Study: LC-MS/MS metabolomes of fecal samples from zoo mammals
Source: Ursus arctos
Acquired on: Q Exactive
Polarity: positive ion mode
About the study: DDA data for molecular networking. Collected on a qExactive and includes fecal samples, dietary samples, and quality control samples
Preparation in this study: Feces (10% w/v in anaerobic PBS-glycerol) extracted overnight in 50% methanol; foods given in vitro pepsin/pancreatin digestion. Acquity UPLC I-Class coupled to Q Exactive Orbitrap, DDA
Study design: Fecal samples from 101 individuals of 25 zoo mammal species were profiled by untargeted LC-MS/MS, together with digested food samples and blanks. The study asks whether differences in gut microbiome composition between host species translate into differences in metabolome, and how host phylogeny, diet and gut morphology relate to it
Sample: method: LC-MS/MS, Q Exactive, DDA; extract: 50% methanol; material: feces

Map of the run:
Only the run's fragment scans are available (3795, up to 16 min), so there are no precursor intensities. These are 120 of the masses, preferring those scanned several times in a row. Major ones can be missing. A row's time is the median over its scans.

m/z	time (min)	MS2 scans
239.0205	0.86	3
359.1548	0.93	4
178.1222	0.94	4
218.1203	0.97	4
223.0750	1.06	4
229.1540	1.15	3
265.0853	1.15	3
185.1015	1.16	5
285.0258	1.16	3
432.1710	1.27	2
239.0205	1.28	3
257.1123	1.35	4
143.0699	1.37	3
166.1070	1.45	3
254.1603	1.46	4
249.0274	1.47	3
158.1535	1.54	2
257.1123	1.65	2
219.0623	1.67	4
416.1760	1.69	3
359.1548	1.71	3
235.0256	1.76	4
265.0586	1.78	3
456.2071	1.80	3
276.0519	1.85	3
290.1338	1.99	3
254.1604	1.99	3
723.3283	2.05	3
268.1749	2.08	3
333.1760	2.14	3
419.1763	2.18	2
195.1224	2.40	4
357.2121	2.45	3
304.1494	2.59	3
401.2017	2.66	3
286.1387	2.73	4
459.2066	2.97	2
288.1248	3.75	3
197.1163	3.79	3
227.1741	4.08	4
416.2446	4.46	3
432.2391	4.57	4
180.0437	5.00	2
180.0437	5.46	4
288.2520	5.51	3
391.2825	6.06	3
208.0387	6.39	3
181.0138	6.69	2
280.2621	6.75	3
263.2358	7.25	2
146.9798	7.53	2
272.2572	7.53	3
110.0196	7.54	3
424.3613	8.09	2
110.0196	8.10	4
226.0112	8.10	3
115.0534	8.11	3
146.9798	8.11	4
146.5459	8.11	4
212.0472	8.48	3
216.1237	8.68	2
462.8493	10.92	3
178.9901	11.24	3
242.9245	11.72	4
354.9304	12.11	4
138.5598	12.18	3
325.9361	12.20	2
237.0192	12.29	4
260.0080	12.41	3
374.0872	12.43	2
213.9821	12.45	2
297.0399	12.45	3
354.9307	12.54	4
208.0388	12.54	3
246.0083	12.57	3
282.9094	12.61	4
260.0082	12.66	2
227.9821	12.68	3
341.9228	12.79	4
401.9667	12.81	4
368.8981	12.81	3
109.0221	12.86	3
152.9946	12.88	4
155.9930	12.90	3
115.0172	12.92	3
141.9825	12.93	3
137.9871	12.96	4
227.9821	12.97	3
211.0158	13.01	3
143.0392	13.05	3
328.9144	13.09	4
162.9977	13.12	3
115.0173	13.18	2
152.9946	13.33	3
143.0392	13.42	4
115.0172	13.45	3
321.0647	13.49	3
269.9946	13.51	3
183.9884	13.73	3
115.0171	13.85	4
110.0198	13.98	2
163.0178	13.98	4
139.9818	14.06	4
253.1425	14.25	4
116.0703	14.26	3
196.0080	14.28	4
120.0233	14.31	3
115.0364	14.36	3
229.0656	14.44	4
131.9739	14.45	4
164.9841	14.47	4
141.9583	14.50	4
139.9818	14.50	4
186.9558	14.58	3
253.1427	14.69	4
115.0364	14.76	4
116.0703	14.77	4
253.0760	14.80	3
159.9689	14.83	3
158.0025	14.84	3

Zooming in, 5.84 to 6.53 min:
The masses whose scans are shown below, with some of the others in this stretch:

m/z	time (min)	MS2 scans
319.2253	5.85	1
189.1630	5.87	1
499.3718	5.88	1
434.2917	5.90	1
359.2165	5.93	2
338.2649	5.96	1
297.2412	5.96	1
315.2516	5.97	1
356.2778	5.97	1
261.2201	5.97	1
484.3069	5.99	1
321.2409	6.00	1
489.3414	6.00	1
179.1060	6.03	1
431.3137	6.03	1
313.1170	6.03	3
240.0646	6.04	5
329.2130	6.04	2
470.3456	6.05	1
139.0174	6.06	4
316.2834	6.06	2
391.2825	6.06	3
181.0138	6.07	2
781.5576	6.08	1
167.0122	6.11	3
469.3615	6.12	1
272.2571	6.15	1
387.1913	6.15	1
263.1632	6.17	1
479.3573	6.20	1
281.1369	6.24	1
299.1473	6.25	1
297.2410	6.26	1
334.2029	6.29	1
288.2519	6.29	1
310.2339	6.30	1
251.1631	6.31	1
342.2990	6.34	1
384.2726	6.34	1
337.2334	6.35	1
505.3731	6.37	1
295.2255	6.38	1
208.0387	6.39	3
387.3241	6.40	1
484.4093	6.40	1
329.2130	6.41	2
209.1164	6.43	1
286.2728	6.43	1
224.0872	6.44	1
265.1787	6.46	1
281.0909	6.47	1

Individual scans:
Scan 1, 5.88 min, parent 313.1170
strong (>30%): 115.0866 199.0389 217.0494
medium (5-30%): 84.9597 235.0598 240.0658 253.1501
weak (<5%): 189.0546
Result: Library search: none. Candidate ion formulas, none certain: C17H17N2O4+, score 0.58. If right, neutral C17H16N2O4, [M+H]+. Assuming C17H17N2O4+: assigned product ions: 240.0658 C14H10NO3+, 217.0494 C12H9O4+, 199.0389 C12H7O3+, 189.0546 C11H9O3+, 115.0866 C5H11N2O+.

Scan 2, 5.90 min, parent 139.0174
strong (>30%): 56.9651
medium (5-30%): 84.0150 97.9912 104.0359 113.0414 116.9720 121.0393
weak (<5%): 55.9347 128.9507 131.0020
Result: Reads as calcium adduct ion (CaC4H7N2O+). (p = 0.92)

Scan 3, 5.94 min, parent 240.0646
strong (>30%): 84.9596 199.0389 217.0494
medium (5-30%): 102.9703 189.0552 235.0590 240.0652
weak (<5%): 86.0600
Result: Reads as calcium adduct ion (CaC8H14N3O3+). (p = 0.84)

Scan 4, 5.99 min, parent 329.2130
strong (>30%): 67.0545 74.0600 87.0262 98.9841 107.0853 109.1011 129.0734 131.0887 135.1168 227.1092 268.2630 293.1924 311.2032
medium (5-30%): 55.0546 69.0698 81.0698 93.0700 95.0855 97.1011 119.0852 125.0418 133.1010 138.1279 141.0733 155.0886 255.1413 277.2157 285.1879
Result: Best ion formula, uncertain: C18H33O3S+. (p = 0.76).
Assigned peaks:
55.0546 C4H7+
67.0545 C5H7+
69.0698 C5H9+
81.0698 C6H9+
87.0262 C4H7S+
93.0700 C7H9+
95.0855 C7H11+
97.1011 C7H13+
107.0853 C8H11+
109.1011 C8H13+
119.0852 C9H11+
125.0418 C7H9S+
129.0734 C7H13S+
131.0887 C7H15S+
133.1010 C10H13+
135.1168 C10H15+
141.0733 C8H13S+
155.0886 C9H15S+
227.1092 C12H19O2S+
255.1413 C14H23O2S+
277.2157 C18H29O2+
285.1879 C16H29O2S+
293.1924 C18H29OS+
311.2032 C18H31O2S+

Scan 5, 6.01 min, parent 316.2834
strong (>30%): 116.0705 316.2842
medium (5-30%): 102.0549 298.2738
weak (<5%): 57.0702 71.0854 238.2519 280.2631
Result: Ion formula C18H38NO3+; adduct and structure open. (p = 1.00).
Assigned peaks:
57.0702 C4H9+
71.0854 C5H11+
102.0549 C4H8NO2+
116.0705 C5H10NO2+
280.2631 C18H34NO+
298.2738 C18H36NO2+
316.2842 precursor

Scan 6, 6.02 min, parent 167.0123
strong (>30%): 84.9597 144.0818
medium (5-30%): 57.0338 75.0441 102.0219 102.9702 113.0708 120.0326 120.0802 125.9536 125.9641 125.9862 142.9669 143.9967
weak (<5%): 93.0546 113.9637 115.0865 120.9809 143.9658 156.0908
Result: Reads as calcium adduct ion (CaC5H7N2O2+). (p = 0.60)

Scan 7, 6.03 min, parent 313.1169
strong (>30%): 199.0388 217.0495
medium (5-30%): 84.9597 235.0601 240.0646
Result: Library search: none. Candidate ion formulas, none certain: C17H17N2O4+, score 0.88. If right, neutral C17H16N2O4, [M+H]+. Assuming C17H17N2O4+: peaks explained: 240.0646 C14H10NO3+, 217.0495 C12H9O4+, 199.0388 C12H7O3+.

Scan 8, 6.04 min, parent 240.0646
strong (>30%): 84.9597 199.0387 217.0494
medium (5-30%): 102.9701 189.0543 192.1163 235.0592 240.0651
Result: Reads as calcium adduct ion (CaC8H14N3O3+). (p = 0.84)

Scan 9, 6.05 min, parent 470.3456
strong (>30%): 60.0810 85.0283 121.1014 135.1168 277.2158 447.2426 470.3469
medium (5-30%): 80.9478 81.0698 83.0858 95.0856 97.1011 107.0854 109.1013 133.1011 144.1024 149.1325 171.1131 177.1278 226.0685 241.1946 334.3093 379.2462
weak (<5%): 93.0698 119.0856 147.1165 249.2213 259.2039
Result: acylcarnitine; CAR 19:2;O2; C26H47NO6; [M+H]+. The places of the oxygens and of any double bond are not determined.
Assigned peaks:
60.0810 C3H10N+
81.0698 C6H9+
83.0858 C6H11+
85.0283 C4H5O2+
93.0698 C7H9+
95.0856 C7H11+
97.1011 C7H13+
107.0854 C8H11+
109.1013 C8H13+
119.0856 C9H11+
121.1014 C9H13+
133.1011 C10H13+
135.1168 C10H15+
144.1024 C7H14NO2+
149.1325 C11H17+
177.1278 C12H17O+
241.1946 C18H25+
249.2213 C17H29O+
277.2158 C18H29O2+
334.3093 C22H40NO+
470.3469 precursor

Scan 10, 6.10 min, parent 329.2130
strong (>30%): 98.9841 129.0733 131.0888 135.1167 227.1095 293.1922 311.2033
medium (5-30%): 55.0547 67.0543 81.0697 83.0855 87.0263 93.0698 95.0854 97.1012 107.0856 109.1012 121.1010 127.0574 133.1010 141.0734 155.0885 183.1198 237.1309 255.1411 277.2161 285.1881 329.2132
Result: Best ion formula, uncertain: C18H33O3S+. (p = 0.76).
Assigned peaks:
55.0547 C4H7+
67.0543 C5H7+
81.0697 C6H9+
83.0855 C6H11+
87.0263 C4H7S+
93.0698 C7H9+
95.0854 C7H11+
97.1012 C7H13+
107.0856 C8H11+
109.1012 C8H13+
121.1010 C9H13+
127.0574 C7H11S+
129.0733 C7H13S+
131.0888 C7H15S+
133.1010 C10H13+
135.1167 C10H15+
141.0734 C8H13S+
155.0885 C9H15S+
183.1198 C11H19S+
227.1095 C12H19O2S+
255.1411 C14H23O2S+
277.2161 C18H29O2+
285.1881 C16H29O2S+
293.1922 C18H29OS+
311.2033 C18H31O2S+
329.2132 precursor

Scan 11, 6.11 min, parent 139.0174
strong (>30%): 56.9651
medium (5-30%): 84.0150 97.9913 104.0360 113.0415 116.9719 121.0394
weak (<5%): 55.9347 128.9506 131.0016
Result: Reads as calcium adduct ion (CaC4H7N2O+). (p = 0.92)

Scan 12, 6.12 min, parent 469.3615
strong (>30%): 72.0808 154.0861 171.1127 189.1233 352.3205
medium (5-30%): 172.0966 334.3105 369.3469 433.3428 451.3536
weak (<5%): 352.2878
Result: Best ion formula, uncertain: C26H49N2O5+. (p = 0.86).
Assigned peaks:
72.0808 C4H10N+
154.0861 C8H12NO2+
171.1127 C8H15N2O2+
172.0966 C8H14NO3+
189.1233 C8H17N2O3+
334.3105 C22H40NO+
352.3205 C22H42NO2+
369.3469 C22H45N2O2+
433.3428 C26H45N2O3+
451.3536 C26H47N2O4+

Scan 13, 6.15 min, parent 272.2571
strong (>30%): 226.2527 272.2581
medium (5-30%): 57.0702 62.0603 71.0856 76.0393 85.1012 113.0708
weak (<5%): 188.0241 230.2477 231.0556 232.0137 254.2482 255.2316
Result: Level 3: C16H33NO2 | [M+H]+ | CCCCCCCCCCCCCCNCC(=O)O or isomer Chain, branch and double-bond positions are not determined.
Assigned peaks:
57.0702 C4H9+
71.0856 C5H11+
76.0393 C2H6NO2+
85.1012 C6H13+
226.2527 C15H32N+
272.2581 precursor

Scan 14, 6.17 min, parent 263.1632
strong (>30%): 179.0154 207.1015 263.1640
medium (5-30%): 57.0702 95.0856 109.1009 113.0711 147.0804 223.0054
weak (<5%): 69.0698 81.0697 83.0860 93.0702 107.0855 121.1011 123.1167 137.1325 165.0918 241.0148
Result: Best ion formula, uncertain: C16H23O3+. (p = 0.76).
Assigned peaks:
57.0702 C4H9+
69.0698 C5H9+
81.0697 C6H9+
83.0860 C6H11+
93.0702 C7H9+
95.0856 C7H11+
107.0855 C8H11+
109.1009 C8H13+
121.1011 C9H13+
123.1167 C9H15+
137.1325 C10H17+
147.0804 C10H11O+
165.0918 C10H13O2+
207.1015 C12H15O3+
263.1640 precursor

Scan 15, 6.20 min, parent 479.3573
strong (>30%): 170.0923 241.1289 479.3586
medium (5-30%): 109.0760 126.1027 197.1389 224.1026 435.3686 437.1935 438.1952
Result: [M+H]+ of C26H46N4O4; probably CCCCCCCCCCCCCCCC(=O)NCCC(=O)NC(Cc1cncn1C)C(=O)O or a near isomer. (p = 0.74). Likely class: Carboxylic acids and derivatives.
Assigned peaks:
109.0760 C6H9N2+
126.1027 C6H12N3+
170.0923 C7H12N3O2+
197.1389 C9H17N4O+
224.1026 C10H14N3O3+
241.1289 C10H17N4O3+
435.3686 C25H47N4O2+
479.3586 precursor

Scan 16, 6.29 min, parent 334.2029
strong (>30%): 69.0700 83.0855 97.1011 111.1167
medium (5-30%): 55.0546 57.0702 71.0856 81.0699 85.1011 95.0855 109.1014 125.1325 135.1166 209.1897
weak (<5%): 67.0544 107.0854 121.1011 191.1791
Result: Ion formula C16H32NO4S+; adduct and structure open. (p = 0.98).
Assigned peaks:
55.0546 C4H7+
57.0702 C4H9+
69.0700 C5H9+
71.0856 C5H11+
81.0699 C6H9+
83.0855 C6H11+
85.1011 C6H13+
95.0855 C7H11+
97.1011 C7H13+
109.1014 C8H13+
111.1167 C8H15+
121.1011 C9H13+
125.1325 C9H17+
135.1166 C10H15+
209.1897 C14H25O+

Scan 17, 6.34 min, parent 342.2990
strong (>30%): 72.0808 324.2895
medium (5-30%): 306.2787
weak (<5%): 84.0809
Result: C20H40NO3+; most likely C20H39NO3 as [M+H]+. No structure assigned. (p = 0.97).
Candidates for C20H39NO3 [M+H]+, with the chance of each:
2-(pentadecanoylamino)pentanoic acid, CCCCCCCCCCCCCCC(=O)NC(CCC)C(=O)O: 0.12
other: 0.88
Assigned peaks:
72.0808 C4H10N+
84.0809 C5H10N+
306.2787 C20H36NO+
324.2895 C20H38NO2+

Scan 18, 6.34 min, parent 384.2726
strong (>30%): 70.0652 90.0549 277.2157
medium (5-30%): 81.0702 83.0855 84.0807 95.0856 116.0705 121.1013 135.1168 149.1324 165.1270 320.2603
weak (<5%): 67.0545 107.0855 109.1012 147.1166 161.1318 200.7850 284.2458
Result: C21H38NO5+; most likely C21H37NO5 as [M+H]+. No structure assigned. (p = 0.81).
Assigned peaks:
67.0545 C5H7+
70.0652 C4H8N+
81.0702 C6H9+
83.0855 C6H11+
84.0807 C5H10N+
90.0549 C3H8NO2+
95.0856 C7H11+
107.0855 C8H11+
109.1012 C8H13+
116.0705 C5H10NO2+
121.1013 C9H13+
135.1168 C10H15+
149.1324 C11H17+
165.1270 C11H17O+
277.2157 C18H29O2+

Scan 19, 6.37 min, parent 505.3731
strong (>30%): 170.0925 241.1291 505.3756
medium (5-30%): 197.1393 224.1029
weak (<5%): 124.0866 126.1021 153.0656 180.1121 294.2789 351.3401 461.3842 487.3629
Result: Tentatively CCCCCCCCC=CCCCCCCCC(=O)NCCC(=O)NC(Cc1cncn1C)C(=O)O or a related isomer (C28H48N4O4, [M+H]+). (p = 0.68).
Assigned peaks:
124.0866 C6H10N3+
126.1021 C6H12N3+
170.0925 C7H12N3O2+
180.1121 C9H14N3O+
197.1393 C9H17N4O+
224.1029 C10H14N3O3+
241.1291 C10H17N4O3+
505.3756 precursor

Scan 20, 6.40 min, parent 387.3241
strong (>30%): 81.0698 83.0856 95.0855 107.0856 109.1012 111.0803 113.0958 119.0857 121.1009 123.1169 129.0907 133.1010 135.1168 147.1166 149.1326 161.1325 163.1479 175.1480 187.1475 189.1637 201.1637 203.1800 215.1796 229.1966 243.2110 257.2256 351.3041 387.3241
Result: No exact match. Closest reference: 24(S)-hydroxycholesterol, CC(C)C(O)CCC(C)C1CCC2C3CC=C4CC(O)CCC4(C)C3CCC12C ([M+H-H2O]+ 385.3465), shifted by +1.9793 (+O -CH2). Ion formula C26H43O2+. Treat the relationship as a lead only.
Assigned peaks:
81.0698 C6H9+
83.0856 C6H11+
95.0855 C7H11+
107.0856 C8H11+
109.1012 C8H13+
111.0803 C7H11O+
113.0958 C7H13O+
119.0857 C9H11+
121.1009 C9H13+
123.1169 C9H15+
129.0907 C7H13O2+
133.1010 C10H13+
135.1168 C10H15+
147.1166 C11H15+
149.1326 C11H17+
161.1325 C12H17+
163.1479 C12H19+
175.1480 C13H19+
187.1475 C14H19+
189.1637 C14H21+
201.1637 C15H21+
203.1800 C15H23+
215.1796 C16H23+
257.2256 C19H29+
387.3241 precursor

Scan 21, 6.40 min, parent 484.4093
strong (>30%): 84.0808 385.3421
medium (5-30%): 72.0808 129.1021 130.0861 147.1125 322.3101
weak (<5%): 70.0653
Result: C27H54N3O4+; most likely C27H53N3O4 as [M+H]+. No structure assigned. (p = 0.98). Likely class: Carboxylic acids and derivatives.
Assigned peaks:
70.0653 C4H8N+
72.0808 C4H10N+
84.0808 C5H10N+
129.1021 C6H13N2O+
130.0861 C6H12NO2+
147.1125 C6H15N2O2+
322.3101 C21H40NO+
385.3421 C22H45N2O3+

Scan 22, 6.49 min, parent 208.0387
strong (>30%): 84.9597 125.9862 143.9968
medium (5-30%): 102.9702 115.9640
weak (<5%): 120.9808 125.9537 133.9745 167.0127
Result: Reads as calcium adduct ion (CaC7H10N3O2+). (p = 0.80)

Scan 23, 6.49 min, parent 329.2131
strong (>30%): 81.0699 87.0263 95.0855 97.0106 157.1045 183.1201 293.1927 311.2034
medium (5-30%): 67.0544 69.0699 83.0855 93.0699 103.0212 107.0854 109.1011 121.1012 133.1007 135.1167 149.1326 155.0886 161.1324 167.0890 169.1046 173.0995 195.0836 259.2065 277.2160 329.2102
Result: Ion formula C18H33O3S+; adduct and structure open. (p = 0.91).
Assigned peaks:
67.0544 C5H7+
69.0699 C5H9+
81.0699 C6H9+
83.0855 C6H11+
87.0263 C4H7S+
93.0699 C7H9+
95.0855 C7H11+
97.0106 C5H5S+
103.0212 C4H7OS+
107.0854 C8H11+
109.1011 C8H13+
121.1012 C9H13+
133.1007 C10H13+
135.1167 C10H15+
149.1326 C11H17+
155.0886 C9H15S+
157.1045 C9H17S+
161.1324 C12H17+
167.0890 C10H15S+
169.1046 C10H17S+
173.0995 C9H17OS+
183.1201 C11H19S+
259.2065 C18H27O+
277.2160 C18H29O2+
293.1927 C18H29OS+
311.2034 C18H31O2S+

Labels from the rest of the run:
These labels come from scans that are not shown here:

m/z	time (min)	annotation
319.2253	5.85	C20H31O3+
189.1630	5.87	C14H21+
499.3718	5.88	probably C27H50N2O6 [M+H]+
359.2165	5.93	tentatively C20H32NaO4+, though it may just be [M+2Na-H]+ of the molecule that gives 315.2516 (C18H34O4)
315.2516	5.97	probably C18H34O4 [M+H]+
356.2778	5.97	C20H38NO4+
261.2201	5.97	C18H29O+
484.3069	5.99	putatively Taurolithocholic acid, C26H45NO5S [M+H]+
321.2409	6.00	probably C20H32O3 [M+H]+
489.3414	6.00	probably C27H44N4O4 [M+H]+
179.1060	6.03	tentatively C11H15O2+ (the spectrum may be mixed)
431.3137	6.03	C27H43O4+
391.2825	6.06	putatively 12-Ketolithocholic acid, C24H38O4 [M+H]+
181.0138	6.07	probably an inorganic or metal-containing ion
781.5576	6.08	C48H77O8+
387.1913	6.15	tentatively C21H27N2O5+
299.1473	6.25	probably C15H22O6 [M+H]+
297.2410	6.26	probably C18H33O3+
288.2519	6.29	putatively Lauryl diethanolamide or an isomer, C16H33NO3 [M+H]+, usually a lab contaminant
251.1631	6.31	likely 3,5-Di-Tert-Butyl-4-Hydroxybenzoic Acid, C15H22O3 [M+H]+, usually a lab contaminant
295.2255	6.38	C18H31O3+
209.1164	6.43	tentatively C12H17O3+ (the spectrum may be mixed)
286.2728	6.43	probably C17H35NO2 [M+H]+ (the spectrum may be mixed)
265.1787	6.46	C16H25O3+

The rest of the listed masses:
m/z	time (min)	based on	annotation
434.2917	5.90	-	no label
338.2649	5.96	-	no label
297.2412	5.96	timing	probably [M+H-H2O]+ of the molecule that gives 315.2516 (C18H34O4)
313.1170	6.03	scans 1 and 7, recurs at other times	no label (perhaps background, or a peak's tail)
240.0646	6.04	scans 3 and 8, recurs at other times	probably a calcium adduct ion (perhaps background, or a peak's tail)
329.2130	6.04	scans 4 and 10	tentatively C18H33O3S+
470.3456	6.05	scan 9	CAR 19:2;O2, C26H47NO6 [M+H]+
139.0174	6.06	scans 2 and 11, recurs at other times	probably a calcium adduct ion (perhaps background, or a peak's tail)
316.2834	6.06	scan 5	C18H38NO3+
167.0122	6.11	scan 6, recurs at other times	probably a calcium adduct ion (perhaps background, or a peak's tail)
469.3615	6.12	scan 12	tentatively C26H49N2O5+
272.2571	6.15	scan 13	tentatively CCCCCCCCCCCCCCNCC(=O)O or an isomer, C16H33NO2 [M+H]+
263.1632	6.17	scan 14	tentatively C16H23O3+
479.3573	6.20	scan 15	likely CCCCCCCCCCCCCCCC(=O)NCCC(=O)NC(Cc1cncn1C)C(=O)O or an isomer, C26H46N4O4 [M+H]+
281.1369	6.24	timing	probably [M+H-H2O]+ of the molecule that gives 299.1473 (C15H22O6)
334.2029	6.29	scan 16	C16H32NO4S+
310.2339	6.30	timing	probably [M+Na]+ of the molecule that gives 288.2519 (putatively Lauryl diethanolamide or an isomer), usually a lab contaminant
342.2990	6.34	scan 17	probably C20H39NO3 [M+H]+
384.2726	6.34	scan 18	probably C21H37NO5 [M+H]+
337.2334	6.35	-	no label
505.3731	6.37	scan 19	tentatively CCCCCCCCC=CCCCCCCCC(=O)NCCC(=O)NC(Cc1cncn1C)C(=O)O or an isomer, C28H48N4O4 [M+H]+
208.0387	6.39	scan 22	probably a calcium adduct ion
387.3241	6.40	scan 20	C26H43O2+
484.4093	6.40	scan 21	probably C27H53N3O4 [M+H]+
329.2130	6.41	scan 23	C18H33O3S+
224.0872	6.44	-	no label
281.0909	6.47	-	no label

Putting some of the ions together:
- At 5.97 min, 2 masses probably come from one molecule, C18H34O4: 315.2516 [M+H]+ and 297.2412 [M+H-H2O]+.
- At 6.25 min, 2 masses probably come from one molecule, C15H22O6: 299.1473 [M+H]+ and 281.1369 [M+H-H2O]+.
- At 6.29 min, 2 masses probably come from one molecule, putatively Lauryl diethanolamide or an isomer (C16H33NO3), usually a lab contaminant: 288.2519 [M+H]+ and 310.2339 [M+Na]+.